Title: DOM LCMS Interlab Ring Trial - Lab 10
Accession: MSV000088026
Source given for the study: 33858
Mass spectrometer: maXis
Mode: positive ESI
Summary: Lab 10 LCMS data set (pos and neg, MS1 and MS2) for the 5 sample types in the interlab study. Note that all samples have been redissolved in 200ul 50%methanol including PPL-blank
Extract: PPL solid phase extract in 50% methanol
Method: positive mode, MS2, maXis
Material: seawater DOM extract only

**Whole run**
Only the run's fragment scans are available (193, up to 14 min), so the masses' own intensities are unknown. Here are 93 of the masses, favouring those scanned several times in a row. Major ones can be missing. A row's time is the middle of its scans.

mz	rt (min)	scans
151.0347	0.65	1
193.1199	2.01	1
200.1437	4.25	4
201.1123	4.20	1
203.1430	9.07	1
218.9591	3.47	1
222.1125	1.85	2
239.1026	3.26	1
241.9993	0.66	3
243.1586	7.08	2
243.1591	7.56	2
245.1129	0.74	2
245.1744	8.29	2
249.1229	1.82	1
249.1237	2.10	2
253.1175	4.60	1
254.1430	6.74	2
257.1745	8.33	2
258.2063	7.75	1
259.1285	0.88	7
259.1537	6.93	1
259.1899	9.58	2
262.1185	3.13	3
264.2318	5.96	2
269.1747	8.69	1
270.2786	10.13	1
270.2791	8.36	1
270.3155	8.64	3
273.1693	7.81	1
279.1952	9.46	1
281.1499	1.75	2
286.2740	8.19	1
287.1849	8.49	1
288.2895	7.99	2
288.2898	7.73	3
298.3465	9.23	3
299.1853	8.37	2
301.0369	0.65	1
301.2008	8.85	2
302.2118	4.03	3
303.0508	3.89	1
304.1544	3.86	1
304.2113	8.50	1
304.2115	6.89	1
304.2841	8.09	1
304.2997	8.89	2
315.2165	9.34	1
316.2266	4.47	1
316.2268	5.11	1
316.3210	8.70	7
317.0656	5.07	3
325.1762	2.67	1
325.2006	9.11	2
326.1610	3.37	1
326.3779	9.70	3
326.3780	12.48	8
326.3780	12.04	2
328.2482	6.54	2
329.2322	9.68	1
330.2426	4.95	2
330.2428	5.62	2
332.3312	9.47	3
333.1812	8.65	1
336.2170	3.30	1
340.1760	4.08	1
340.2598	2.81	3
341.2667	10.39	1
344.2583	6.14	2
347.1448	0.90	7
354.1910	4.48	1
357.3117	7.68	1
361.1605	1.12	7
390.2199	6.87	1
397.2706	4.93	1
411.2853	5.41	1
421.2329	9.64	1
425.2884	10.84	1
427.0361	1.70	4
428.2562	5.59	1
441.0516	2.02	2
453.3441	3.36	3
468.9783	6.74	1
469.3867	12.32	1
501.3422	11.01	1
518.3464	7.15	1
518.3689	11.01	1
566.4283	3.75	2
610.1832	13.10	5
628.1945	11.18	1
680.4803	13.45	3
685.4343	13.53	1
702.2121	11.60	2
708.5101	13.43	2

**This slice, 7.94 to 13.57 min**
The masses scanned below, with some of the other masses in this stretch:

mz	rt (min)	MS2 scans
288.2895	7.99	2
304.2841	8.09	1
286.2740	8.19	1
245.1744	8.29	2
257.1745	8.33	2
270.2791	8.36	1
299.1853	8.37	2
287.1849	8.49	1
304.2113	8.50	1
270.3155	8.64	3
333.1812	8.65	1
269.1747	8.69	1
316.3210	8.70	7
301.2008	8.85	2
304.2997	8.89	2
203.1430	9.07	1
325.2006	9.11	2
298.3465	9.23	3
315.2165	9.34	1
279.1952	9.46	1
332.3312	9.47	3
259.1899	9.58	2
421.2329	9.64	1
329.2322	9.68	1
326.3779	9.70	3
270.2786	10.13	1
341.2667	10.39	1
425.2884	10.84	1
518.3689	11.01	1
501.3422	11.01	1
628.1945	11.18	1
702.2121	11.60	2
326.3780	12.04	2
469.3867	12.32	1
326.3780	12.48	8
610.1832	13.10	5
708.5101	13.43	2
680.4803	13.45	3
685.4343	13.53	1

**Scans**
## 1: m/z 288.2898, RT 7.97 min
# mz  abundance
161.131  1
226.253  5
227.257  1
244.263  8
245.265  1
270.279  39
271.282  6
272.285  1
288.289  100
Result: Ion formula C17H38NO2+; adduct and structure open.
Fragment ions:
  226.253 C15H32N+ loss of C2H6O2
  244.263 C15H34NO+ loss of C2H4O
  270.279 C17H36NO+ loss of H2O
  288.289 C17H38NO2+ precursor
Structure candidates for C17H37NO2 [M+H]+, most likely first:
  1-[1-hydroxyethyl(tridecyl)amino]ethanol, CCCCCCCCCCCCCN(C(C)O)C(C)O: 0.34
  not listed: 0.66

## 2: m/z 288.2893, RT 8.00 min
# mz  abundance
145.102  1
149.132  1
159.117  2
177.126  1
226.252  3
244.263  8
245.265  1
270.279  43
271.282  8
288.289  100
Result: Ion formula C17H38NO2+; adduct and structure open.
Fragment ions:
  226.252 C15H32N+ loss of C2H6O2
  244.263 C15H34NO+ loss of C2H4O
  270.279 C17H36NO+ loss of H2O
  288.289 C17H38NO2+ precursor
Structure candidates for C17H37NO2 [M+H]+, most likely first:
  1-[1-hydroxyethyl(tridecyl)amino]ethanol, CCCCCCCCCCCCCN(C(C)O)C(C)O: 0.34
  not listed: 0.66

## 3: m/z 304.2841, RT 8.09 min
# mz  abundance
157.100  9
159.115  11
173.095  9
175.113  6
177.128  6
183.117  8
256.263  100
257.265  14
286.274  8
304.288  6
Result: Ion formula probably C17H38NO3+.
Fragment ions:
  256.263 C16H34NO+ loss of CH4O2
  286.274 C17H36NO2+ loss of H2O

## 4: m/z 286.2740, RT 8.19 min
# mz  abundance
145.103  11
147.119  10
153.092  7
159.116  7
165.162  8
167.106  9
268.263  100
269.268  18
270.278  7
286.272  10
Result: C17H36NO2+; most likely C17H35NO2 as [M+H]+. No structure assigned.
Fragment ions:
  268.263 C17H34NO+ loss of H2O
  286.272 C17H36NO2+ precursor

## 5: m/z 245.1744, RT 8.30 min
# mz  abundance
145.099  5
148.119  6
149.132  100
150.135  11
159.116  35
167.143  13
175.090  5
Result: C13H25O4+; most likely C13H24O4 as [M+H]+. No structure assigned.
Fragment ions:
  149.132 C11H17+
  159.116 C12H15+
  167.143 C11H19O+ loss of C2H6O3
Structure candidates for C13H24O4 [M+H]+, most likely first:
  12-methoxy-12-oxododecanoic acid, COC(=O)CCCCCCCCCCC(=O)O: 0.06
  Brassylic acid, O=C(O)CCCCCCCCCCCC(=O)O: 0.04
  not listed: 0.90

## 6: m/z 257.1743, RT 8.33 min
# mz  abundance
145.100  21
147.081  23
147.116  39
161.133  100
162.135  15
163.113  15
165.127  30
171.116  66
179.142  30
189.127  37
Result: C14H25O4+; most likely C14H24O4 as [M+H]+. No structure assigned.
Fragment ions:
  145.100 C11H13+
  147.116 C11H15+
  161.133 C12H17+
  165.127 C11H17O+ loss of C3H8O3
  171.116 C13H15+
  179.142 C12H19O+ loss of C2H6O3
  189.127 C13H17O+

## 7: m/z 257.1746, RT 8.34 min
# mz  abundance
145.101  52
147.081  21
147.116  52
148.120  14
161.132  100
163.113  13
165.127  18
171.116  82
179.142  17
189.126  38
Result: C14H25O4+; most likely C14H24O4 as [M+H]+. No structure assigned.
Fragment ions:
  145.101 C11H13+
  147.116 C11H15+
  161.132 C12H17+
  165.127 C11H17O+ loss of C3H8O3
  171.116 C13H15+
  179.142 C12H19O+ loss of C2H6O3
  189.126 C13H17O+

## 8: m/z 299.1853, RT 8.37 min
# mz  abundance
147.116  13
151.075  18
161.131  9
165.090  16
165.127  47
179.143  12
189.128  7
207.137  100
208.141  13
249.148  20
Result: C16H27O5+; most likely C16H26O5 as [M+H]+. No structure assigned.
Fragment ions:
  147.116 C11H15+ loss of C5H12O5
  151.075 C9H11O2+ loss of C7H16O3
  165.090 C10H13O2+ loss of C6H14O3
  165.127 C11H17O+ loss of C5H10O4
  179.143 C12H19O+ loss of C4H8O4
  189.128 C13H17O+
  207.137 C13H19O2+ loss of C3H8O3
  249.148 C15H21O3+

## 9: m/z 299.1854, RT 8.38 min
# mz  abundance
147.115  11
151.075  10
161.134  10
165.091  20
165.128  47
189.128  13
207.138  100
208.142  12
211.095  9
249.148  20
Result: C16H27O5+; most likely C16H26O5 as [M+H]+. No structure assigned.
Fragment ions:
  151.075 C9H11O2+ loss of C7H16O3
  165.091 C10H13O2+ loss of C6H14O3
  207.138 C13H19O2+ loss of C3H8O3
  211.095 C11H15O4+ loss of C5H12O
  249.148 C15H21O3+

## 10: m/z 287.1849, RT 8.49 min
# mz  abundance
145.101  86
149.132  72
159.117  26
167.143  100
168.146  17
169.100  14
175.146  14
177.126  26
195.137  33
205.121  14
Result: C15H27O5+; most likely C15H26O5 as [M+H]+. No structure assigned.
Fragment ions:
  145.101 C11H13+
  149.132 C11H17+ loss of C4H10O5
  159.117 C12H15+
  167.143 C11H19O+ loss of C4H8O4
  169.100 C13H13+
  177.126 C12H17O+
  195.137 C12H19O2+ loss of C3H8O3
  205.121 C13H17O2+

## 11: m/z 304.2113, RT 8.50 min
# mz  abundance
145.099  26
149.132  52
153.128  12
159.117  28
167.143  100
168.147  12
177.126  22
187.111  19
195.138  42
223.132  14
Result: Appears at about the same time as scan 10, and the two masses fit one molecule, C15H26O5, as [M+H]+ there and [M+NH4]+ here. So this ion is probably C15H30NO5+.
Fragment ions:
  149.132 C11H17+
  153.128 C10H17O+ loss of C5H13NO4
  159.117 C12H15+
  167.143 C11H19O+ loss of C4H11NO4
  177.126 C12H17O+
  187.111 C13H15O+
  195.138 C12H19O2+
  223.132 C13H19O3+

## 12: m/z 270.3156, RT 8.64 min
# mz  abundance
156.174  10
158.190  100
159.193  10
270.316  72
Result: [M]+ of C18H40N, probably Dimethyldioctylammonium, CCCCCCCC[N+](C)(C)CCCCCCCC.
Fragment ions:
  156.174 C10H22N+ loss of C8H18
  158.190 C10H24N+ loss of C8H16
  270.316 C18H40N+ precursor
Structure candidates for C18H40N [M]+, most likely first:
  Dimethyldioctylammonium, CCCCCCCC[N+](C)(C)CCCCCCCC: 0.83
  not listed: 0.17

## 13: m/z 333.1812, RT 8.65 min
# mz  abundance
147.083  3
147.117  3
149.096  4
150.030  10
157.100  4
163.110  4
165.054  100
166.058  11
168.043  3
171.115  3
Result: Isoxaben, CCC(C)(CC)c1cc(NC(=O)c2c(OC)cccc2OC)on1; C18H24N2O4, [M+H]+. No standard was run.
Fragment ions:
  149.096 C10H13O+ loss of C8H12N2O3
  150.030 C8H6O3+•
  165.054 C9H9O3+ (*C(=O)c1c(OC)cccc1OC)
Structure candidates for C18H24N2O4 [M+H]+, most likely first:
  Isoxaben, CCC(C)(CC)c1cc(NC(=O)c2c(OC)cccc2OC)on1: 0.95
  not listed: 0.05

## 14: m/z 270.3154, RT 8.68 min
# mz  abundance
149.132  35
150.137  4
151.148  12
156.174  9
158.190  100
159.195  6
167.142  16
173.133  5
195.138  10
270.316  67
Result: Ion formula C18H40N+; adduct and structure open.
Fragment ions:
  156.174 C10H22N+ loss of C8H18
  158.190 C10H24N+ loss of C8H16
  270.316 C18H40N+ precursor

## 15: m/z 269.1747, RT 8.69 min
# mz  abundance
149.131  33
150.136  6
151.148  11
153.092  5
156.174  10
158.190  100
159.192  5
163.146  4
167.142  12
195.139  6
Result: Small ions: 151.148 C11H19+, 149.131 C11H17+.

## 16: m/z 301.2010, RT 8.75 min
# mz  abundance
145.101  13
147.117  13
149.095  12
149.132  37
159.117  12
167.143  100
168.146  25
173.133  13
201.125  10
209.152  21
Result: C16H29O5+; most likely C16H28O5 as [M+H]+. No structure assigned.
Fragment ions:
  145.101 C11H13+
  147.117 C11H15+
  149.095 C10H13O+
  149.132 C11H17+ loss of C5H12O5
  159.117 C12H15+
  167.143 C11H19O+ loss of C5H10O4

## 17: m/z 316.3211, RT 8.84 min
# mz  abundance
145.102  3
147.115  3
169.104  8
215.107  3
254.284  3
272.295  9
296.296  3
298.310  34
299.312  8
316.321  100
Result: C19H42NO2+; most likely C19H41NO2 as [M+H]+. No structure assigned.
Fragment ions:
  254.284 C17H36N+ loss of C2H6O2
  272.295 C17H38NO+ loss of C2H4O
  298.310 C19H40NO+ loss of H2O
  316.321 C19H42NO2+ precursor

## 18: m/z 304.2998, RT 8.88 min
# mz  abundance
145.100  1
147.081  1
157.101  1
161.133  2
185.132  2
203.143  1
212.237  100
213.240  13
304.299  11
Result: [M]+ of C21H38N: Benzododecinium, CCCCCCCCCCCC[N+](C)(C)Cc1ccccc1, or an isomer much like it.
Fragment ions:
  212.237 C14H30N+ loss of C7H8
  304.299 C21H38N+ precursor

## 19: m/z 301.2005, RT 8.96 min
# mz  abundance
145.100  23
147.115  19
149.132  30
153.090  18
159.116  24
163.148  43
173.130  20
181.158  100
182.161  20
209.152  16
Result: C16H29O5+; most likely C16H28O5 as [M+H]+. No structure assigned.
Fragment ions:
  145.100 C11H13+
  149.132 C11H17+ loss of C5H12O5
  153.090 C9H13O2+ loss of C7H16O3
  159.116 C12H15+
  163.148 C12H19+ loss of C4H10O5
  181.158 C12H21O+ loss of C4H8O4
  209.152 C13H21O2+ loss of C3H8O3

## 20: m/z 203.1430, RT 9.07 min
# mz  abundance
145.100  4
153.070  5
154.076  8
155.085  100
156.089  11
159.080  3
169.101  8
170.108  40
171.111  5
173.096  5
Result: C14H19O+; most likely C14H18O as [M+H]+. No structure assigned.
Fragment ions:
  145.100 C11H13+ loss of C3H6O
  155.085 C12H11+
  169.101 C13H13+
  170.108 C13H14+•
  173.096 C12H13O+ loss of C2H6

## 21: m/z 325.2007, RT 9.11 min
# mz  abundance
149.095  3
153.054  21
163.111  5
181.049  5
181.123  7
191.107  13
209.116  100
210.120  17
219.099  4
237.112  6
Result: C18H29O5+; most likely C18H28O5 as [M+H]+. No structure assigned.
Fragment ions:
  153.054 C8H9O3+ loss of C10H20O2
  163.111 C11H15O+ loss of C7H14O4
  181.049 C9H9O4+ loss of C9H20O
  181.123 C11H17O2+ loss of C7H12O3
  191.107 C12H15O2+ loss of C6H14O3
  209.116 C12H17O3+ loss of C6H12O2
  237.112 C13H17O4+ loss of C5H12O

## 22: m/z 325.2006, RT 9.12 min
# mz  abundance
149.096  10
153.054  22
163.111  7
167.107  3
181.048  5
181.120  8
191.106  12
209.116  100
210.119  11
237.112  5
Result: C18H29O5+; most likely C18H28O5 as [M+H]+. No structure assigned.
Fragment ions:
  149.096 C10H13O+ loss of C8H16O4
  153.054 C8H9O3+ loss of C10H20O2
  163.111 C11H15O+ loss of C7H14O4
  181.048 C9H9O4+ loss of C9H20O
  191.106 C12H15O2+ loss of C6H14O3
  209.116 C12H17O3+ loss of C6H12O2
  237.112 C13H17O4+ loss of C5H12O

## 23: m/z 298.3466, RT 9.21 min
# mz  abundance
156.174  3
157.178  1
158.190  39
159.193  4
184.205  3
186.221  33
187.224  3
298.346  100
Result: Ion formula C20H44N+; adduct and structure open.
Fragment ions:
  156.174 C10H22N+ loss of C10H22
  158.190 C10H24N+ loss of C10H20
  184.205 C12H26N+ loss of C8H18
  186.221 C12H28N+ loss of C8H16
  298.346 C20H44N+ precursor

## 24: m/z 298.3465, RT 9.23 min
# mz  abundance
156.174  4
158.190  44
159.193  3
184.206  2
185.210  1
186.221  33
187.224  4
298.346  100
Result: Ion formula C20H44N+; adduct and structure open.
Fragment ions:
  156.174 C10H22N+ loss of C10H22
  158.190 C10H24N+ loss of C10H20
  184.206 C12H26N+ loss of C8H18
  186.221 C12H28N+ loss of C8H16
  298.346 C20H44N+ precursor

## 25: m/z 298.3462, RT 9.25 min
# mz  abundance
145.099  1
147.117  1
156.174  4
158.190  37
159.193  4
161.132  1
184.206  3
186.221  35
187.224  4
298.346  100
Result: Ion formula C20H44N+; adduct and structure open.
Fragment ions:
  156.174 C10H22N+ loss of C10H22
  158.190 C10H24N+ loss of C10H20
  184.206 C12H26N+ loss of C8H18
  186.221 C12H28N+ loss of C8H16
  298.346 C20H44N+ precursor

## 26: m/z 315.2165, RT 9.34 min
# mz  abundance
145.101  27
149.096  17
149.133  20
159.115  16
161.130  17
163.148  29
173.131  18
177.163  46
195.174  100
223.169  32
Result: Ion formula probably C17H31O5+.
Fragment ions:
  145.101 C11H13+
  149.096 C10H13O+
  149.133 C11H17+ loss of C6H14O5
  163.148 C12H19+ loss of C5H12O5
  173.131 C13H17+
  177.163 C13H21+ loss of C4H10O5
  195.174 C13H23O+ loss of C4H8O4
  223.169 C14H23O2+ loss of C3H8O3

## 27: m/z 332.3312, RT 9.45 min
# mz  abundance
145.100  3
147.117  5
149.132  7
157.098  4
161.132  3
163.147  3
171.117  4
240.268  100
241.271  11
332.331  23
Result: [M]+ of C23H42N; a weak lead is Benzyl-dimethyl-tetradecylammonium, CCCCCCCCCCCCCC[N+](C)(C)Cc1ccccc1 or something close to it.
Fragment ions:
  147.117 C11H15+ loss of C12H27N
  149.132 C11H17+ loss of C12H25N
  240.268 C16H34N+ loss of C7H8
  332.331 C23H42N+ precursor

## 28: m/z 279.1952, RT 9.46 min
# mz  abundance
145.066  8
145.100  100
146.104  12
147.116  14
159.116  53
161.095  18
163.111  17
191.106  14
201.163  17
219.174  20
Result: Ion formula C17H27O3+; adduct and structure open.
Fragment ions:
  145.100 C11H13+ loss of C6H14O3
  147.116 C11H15+ loss of C6H12O3
  159.116 C12H15+ loss of C5H12O3
  161.095 C11H13O+ loss of C6H14O2
  163.111 C11H15O+ loss of C6H12O2
  191.106 C12H15O2+ loss of C5H12O
  201.163 C15H21+ loss of C2H6O3
  219.174 C15H23O+ loss of C2H4O2

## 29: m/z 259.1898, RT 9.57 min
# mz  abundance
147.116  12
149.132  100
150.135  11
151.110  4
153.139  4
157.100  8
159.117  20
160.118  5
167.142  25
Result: C14H27O4+; most likely C14H26O4 as [M+H]+. No structure assigned.
Fragment ions:
  147.116 C11H15+
  149.132 C11H17+
  157.100 C12H13+
  167.142 C11H19O+ loss of C3H8O3

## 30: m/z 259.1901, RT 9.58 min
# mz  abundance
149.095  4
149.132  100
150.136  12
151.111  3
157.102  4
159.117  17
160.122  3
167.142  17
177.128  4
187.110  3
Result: C14H27O4+; most likely C14H26O4 as [M+H]+. No structure assigned.
Fragment ions:
  149.132 C11H17+
  159.117 C12H15+
  167.142 C11H19O+ loss of C3H8O3

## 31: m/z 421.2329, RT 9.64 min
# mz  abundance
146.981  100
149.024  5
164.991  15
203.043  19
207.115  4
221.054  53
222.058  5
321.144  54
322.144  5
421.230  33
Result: C18H39NaO7P+; most likely C18H39O7P as [M+Na]+. No structure assigned.
Fragment ions:
  146.981 C2H5NaO4P+
  164.991 C2H7NaO5P+
  203.043 C6H13NaO4P+
  221.054 C6H15NaO5P+
  321.144 C12H27NaO6P+ loss of C6H12O
  421.230 C18H39NaO7P+ precursor
Structure candidates for C18H39O7P [M+Na]+, most likely first:
  Tri(butoxyethyl)phosphate, CCCCOCCOP(=O)(OCCOCCCC)OCCOCCCC: 0.17
  not listed: 0.83

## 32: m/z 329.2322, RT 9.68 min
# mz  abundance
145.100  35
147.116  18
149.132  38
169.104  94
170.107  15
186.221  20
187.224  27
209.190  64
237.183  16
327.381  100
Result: Ion formula probably C18H33O5+. Much of the strong signal is not assigned to this ion.

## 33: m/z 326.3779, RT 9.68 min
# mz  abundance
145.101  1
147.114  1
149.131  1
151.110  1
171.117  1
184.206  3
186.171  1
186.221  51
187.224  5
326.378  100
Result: [M]+ of C22H48N: Didecyl-dimethylammonium, CCCCCCCCCC[N+](C)(C)CCCCCCCCCC, or an isomer much like it. Likely class: Organonitrogen compounds.
Fragment ions:
  184.206 C12H26N+ loss of C10H22
  186.221 C12H28N+ loss of C10H20
  326.378 C22H48N+ precursor

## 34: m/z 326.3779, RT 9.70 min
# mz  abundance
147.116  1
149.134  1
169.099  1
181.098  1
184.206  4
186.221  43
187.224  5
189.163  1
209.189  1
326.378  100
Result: [M]+ of C22H48N: Didecyl-dimethylammonium, CCCCCCCCCC[N+](C)(C)CCCCCCCCCC, or an isomer much like it.
Fragment ions:
  184.206 C12H26N+ loss of C10H22
  186.221 C12H28N+ loss of C10H20
  326.378 C22H48N+ precursor

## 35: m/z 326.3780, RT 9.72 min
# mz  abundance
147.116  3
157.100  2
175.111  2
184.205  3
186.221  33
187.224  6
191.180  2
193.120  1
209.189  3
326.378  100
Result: [M]+ of C22H48N: Didecyl-dimethylammonium, CCCCCCCCCC[N+](C)(C)CCCCCCCCCC, or an isomer much like it.
Fragment ions:
  184.205 C12H26N+ loss of C10H22
  186.221 C12H28N+ loss of C10H20
  326.378 C22H48N+ precursor
Structure candidates for C22H48N [M]+, most likely first:
  Didecyl-dimethylammonium, CCCCCCCCCC[N+](C)(C)CCCCCCCCCC: 0.43
  not listed: 0.57

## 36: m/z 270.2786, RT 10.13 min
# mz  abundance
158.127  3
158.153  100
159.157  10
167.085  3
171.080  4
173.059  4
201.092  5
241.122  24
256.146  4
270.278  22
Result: Ion formula C17H36NO+; adduct and structure open.
Fragment ions:
  158.153 C9H20NO+ loss of C8H16
  270.278 C17H36NO+ precursor

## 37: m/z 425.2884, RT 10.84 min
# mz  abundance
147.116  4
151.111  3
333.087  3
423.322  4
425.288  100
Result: Ion formula probably C24H41O6+.
Fragment ions:
  147.116 C11H15+
  151.111 C10H15O+
  425.288 C24H41O6+ precursor

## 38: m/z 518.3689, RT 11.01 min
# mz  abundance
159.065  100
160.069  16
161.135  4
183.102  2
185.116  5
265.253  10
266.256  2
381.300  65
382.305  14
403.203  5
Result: C27H52NO8+; most likely C27H48O8 as [M+NH4]+. No structure assigned.
Fragment ions:
  159.065 C7H11O4+
  265.253 C18H33O+
  381.300 C23H41O4+ loss of C4H11NO4
Structure candidates for C27H48O8 [M+NH4]+, most likely first:
  2,3-diacetyloxypropyl 12-acetyloxyoctadecanoate, CCCCCCC(CCCCCCCCCCC(=O)OCC(COC(C)=O)OC(C)=O)OC(C)=O: 0.28
  1,3-diacetyloxypropan-2-yl 10-acetyloxyoctadecanoate, CCCCCCCCC(CCCCCCCCC(=O)OC(COC(C)=O)COC(C)=O)OC(C)=O: 0.09
  CCCCCCCC(CCCCCCCCCC(=O)OCC(COC(C)=O)OC(C)=O)OC(C)=O: 0.09
  2,3-diacetyloxypropyl 10-acetyloxyoctadecanoate, CCCCCCCCC(CCCCCCCCC(=O)OCC(COC(C)=O)OC(C)=O)OC(C)=O: 0.08
  2,3-diacetyloxypropyl 9-acetyloxyoctadecanoate, CCCCCCCCCC(CCCCCCCC(=O)OCC(COC(C)=O)OC(C)=O)OC(C)=O: 0.06
  not listed: 0.40

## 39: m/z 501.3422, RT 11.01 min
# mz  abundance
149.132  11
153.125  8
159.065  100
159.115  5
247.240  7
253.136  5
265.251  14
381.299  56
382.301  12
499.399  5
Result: Elutes with scan 38, and the two masses fit one molecule, C27H48O8, as [M+NH4]+ there and [M+H]+ here. So this ion is probably C27H49O8+.
Fragment ions:
  149.132 C11H17+
  159.065 C7H11O4+
  265.251 C18H33O+
  381.299 C23H41O4+ loss of C4H8O4
Structure candidates for C27H48O8 [M+H]+, most likely first:
  2,3-diacetyloxypropyl 12-acetyloxyoctadecanoate, CCCCCCC(CCCCCCCCCCC(=O)OCC(COC(C)=O)OC(C)=O)OC(C)=O: 0.25
  CCCCCCCC(CCCCCCCCCC(=O)OCC(COC(C)=O)OC(C)=O)OC(C)=O: 0.06
  2,3-diacetyloxypropyl 3-acetyloxyoctadecanoate, CCCCCCCCCCCCCCCC(CC(=O)OCC(COC(C)=O)OC(C)=O)OC(C)=O: 0.05
  2,3-diacetyloxypropyl 9-acetyloxyoctadecanoate, CCCCCCCCCC(CCCCCCCC(=O)OCC(COC(C)=O)OC(C)=O)OC(C)=O: 0.04
  not listed: 0.60

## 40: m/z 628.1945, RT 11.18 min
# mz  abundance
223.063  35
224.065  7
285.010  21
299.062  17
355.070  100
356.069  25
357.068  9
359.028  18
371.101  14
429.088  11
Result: Reads as siloxane background ion.

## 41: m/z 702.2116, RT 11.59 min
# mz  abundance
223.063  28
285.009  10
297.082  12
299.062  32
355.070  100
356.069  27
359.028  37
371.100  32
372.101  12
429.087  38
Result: Reads as siloxane background ion.

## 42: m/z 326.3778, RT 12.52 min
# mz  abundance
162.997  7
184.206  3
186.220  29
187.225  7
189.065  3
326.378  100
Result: [M]+ of C22H48N; a weak lead is Didecyl-dimethylammonium, CCCCCCCCCC[N+](C)(C)CCCCCCCCCC or something close to it.
Fragment ions:
  184.206 C12H26N+ loss of C10H22
  186.220 C12H28N+ loss of C10H20
  326.378 C22H48N+ precursor

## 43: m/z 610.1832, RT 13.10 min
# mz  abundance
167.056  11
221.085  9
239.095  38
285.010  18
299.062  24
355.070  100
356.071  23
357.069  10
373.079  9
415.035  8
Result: Reads as siloxane background ion.

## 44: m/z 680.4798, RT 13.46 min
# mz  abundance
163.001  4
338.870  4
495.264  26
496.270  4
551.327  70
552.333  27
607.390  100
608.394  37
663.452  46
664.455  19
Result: [M+NH4]+ of C42H63O4P, probably Tris(2,4-di-tert-butylphenyl)phosphate, CC(C)(C)c1ccc(OP(=O)(Oc2ccc(C(C)(C)C)cc2C(C)(C)C)Oc2ccc(C(C)(C)C)cc2C(C)(C)C)c(C(C)(C)C)c1.
Fragment ions:
  495.264 C30H40O4P+ loss of C12H27N
  551.327 C34H48O4P+ loss of C8H19N
  607.390 C38H56O4P+ loss of C4H11N
  663.452 C42H64O4P+ loss of NH3
Structure candidates for C42H63O4P [M+NH4]+, most likely first:
  Tris(2,4-di-tert-butylphenyl)phosphate, CC(C)(C)c1ccc(OP(=O)(Oc2ccc(C(C)(C)C)cc2C(C)(C)C)Oc2ccc(C(C)(C)C)cc2C(C)(C)C)c(C(C)(C)C)c1: 0.80
  not listed: 0.20

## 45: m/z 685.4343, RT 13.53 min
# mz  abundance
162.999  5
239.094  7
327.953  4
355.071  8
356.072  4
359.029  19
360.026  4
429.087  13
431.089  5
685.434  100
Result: Reads as siloxane background ion.

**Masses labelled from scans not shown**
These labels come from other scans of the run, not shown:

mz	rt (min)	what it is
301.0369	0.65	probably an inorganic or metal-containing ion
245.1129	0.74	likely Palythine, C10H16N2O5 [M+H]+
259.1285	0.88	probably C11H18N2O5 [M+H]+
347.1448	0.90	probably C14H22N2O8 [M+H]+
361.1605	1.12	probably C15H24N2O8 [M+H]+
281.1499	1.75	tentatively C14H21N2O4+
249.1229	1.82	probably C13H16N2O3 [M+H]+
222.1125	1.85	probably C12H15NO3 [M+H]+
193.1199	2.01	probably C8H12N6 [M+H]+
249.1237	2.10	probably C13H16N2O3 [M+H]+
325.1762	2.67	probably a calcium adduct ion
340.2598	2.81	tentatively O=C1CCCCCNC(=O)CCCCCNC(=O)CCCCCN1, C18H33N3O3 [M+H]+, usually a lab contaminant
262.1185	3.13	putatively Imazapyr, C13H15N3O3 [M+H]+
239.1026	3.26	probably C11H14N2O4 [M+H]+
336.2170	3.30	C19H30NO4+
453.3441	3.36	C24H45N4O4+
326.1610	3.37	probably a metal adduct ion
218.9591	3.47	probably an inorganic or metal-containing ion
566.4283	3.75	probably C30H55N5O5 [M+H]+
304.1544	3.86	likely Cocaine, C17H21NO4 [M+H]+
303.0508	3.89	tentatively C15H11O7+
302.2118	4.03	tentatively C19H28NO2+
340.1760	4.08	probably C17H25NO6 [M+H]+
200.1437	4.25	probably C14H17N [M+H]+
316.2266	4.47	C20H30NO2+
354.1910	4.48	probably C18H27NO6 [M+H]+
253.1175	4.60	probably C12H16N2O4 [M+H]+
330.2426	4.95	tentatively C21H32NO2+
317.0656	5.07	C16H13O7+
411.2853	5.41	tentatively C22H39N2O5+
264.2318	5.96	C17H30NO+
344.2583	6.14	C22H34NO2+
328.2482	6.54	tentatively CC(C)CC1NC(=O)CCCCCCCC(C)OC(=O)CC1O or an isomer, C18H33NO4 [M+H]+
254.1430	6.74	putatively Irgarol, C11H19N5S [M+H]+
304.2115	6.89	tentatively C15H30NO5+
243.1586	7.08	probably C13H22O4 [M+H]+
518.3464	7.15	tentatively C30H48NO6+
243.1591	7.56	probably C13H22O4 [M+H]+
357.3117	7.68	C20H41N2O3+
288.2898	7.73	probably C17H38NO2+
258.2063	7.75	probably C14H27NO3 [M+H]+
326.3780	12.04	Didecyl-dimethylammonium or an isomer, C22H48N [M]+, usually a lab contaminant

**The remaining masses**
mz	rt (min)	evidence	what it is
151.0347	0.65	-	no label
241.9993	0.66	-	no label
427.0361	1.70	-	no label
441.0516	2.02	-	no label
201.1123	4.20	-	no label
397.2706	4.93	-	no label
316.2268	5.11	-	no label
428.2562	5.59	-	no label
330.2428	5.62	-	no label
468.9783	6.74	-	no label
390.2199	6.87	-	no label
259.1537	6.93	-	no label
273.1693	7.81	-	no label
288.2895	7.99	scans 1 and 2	C17H38NO2+
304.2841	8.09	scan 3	tentatively C17H38NO3+
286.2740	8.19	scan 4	probably C17H35NO2 [M+H]+
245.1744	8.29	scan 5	probably C13H24O4 [M+H]+
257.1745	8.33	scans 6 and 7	probably C14H24O4 [M+H]+
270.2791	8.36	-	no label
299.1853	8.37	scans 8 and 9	probably C16H26O5 [M+H]+
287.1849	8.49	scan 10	probably C15H26O5 [M+H]+
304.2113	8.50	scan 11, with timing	probably [M+NH4]+ of the molecule that gives 287.1849 (C15H26O5)
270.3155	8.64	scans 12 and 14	likely Dimethyldioctylammonium, C18H40N [M]+, usually a lab contaminant
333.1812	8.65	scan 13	Isoxaben, C18H24N2O4 [M+H]+
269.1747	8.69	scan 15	no label
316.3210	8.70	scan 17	probably C19H41NO2 [M+H]+
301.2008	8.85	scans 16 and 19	probably C16H28O5 [M+H]+
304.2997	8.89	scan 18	Benzododecinium or an isomer, C21H38N [M]+, usually a lab contaminant
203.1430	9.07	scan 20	probably C14H18O [M+H]+
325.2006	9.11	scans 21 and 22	probably C18H28O5 [M+H]+
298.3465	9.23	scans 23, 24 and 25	C20H44N+
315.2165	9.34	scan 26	tentatively C17H31O5+
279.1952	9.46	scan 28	C17H27O3+
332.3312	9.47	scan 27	tentatively Benzyl-dimethyl-tetradecylammonium or an isomer, C23H42N [M]+, usually a lab contaminant
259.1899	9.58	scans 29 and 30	probably C14H26O4 [M+H]+
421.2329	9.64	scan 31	probably C18H39O7P [M+Na]+
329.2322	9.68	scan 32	tentatively C18H33O5+ (the spectrum may be mixed)
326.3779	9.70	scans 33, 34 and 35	Didecyl-dimethylammonium or an isomer, C22H48N [M]+, usually a lab contaminant
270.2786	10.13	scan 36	C17H36NO+
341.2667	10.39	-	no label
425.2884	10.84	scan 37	tentatively C24H41O6+
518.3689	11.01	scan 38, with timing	probably [M+NH4]+ of the molecule that gives 501.3422 (C27H48O8)
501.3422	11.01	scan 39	probably C27H48O8 [M+H]+
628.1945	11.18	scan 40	probably a siloxane background ion
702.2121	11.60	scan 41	probably a siloxane background ion
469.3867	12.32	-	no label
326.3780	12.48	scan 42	tentatively Didecyl-dimethylammonium or an isomer, C22H48N [M]+, usually a lab contaminant
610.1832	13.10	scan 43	probably a siloxane background ion
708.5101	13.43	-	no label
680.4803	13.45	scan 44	likely Tris(2,4-di-tert-butylphenyl)phosphate, C42H63O4P [M+NH4]+, usually a lab contaminant
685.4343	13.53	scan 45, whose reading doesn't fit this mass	no label

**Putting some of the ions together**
- At 8.49 min, 2 masses probably come from one molecule, C15H26O5: 287.1849 [M+H]+ and 304.2113 [M+NH4]+.
- At 11.01 min, 2 masses probably come from one molecule, C27H48O8: 501.3422 [M+H]+ and 518.3689 [M+NH4]+.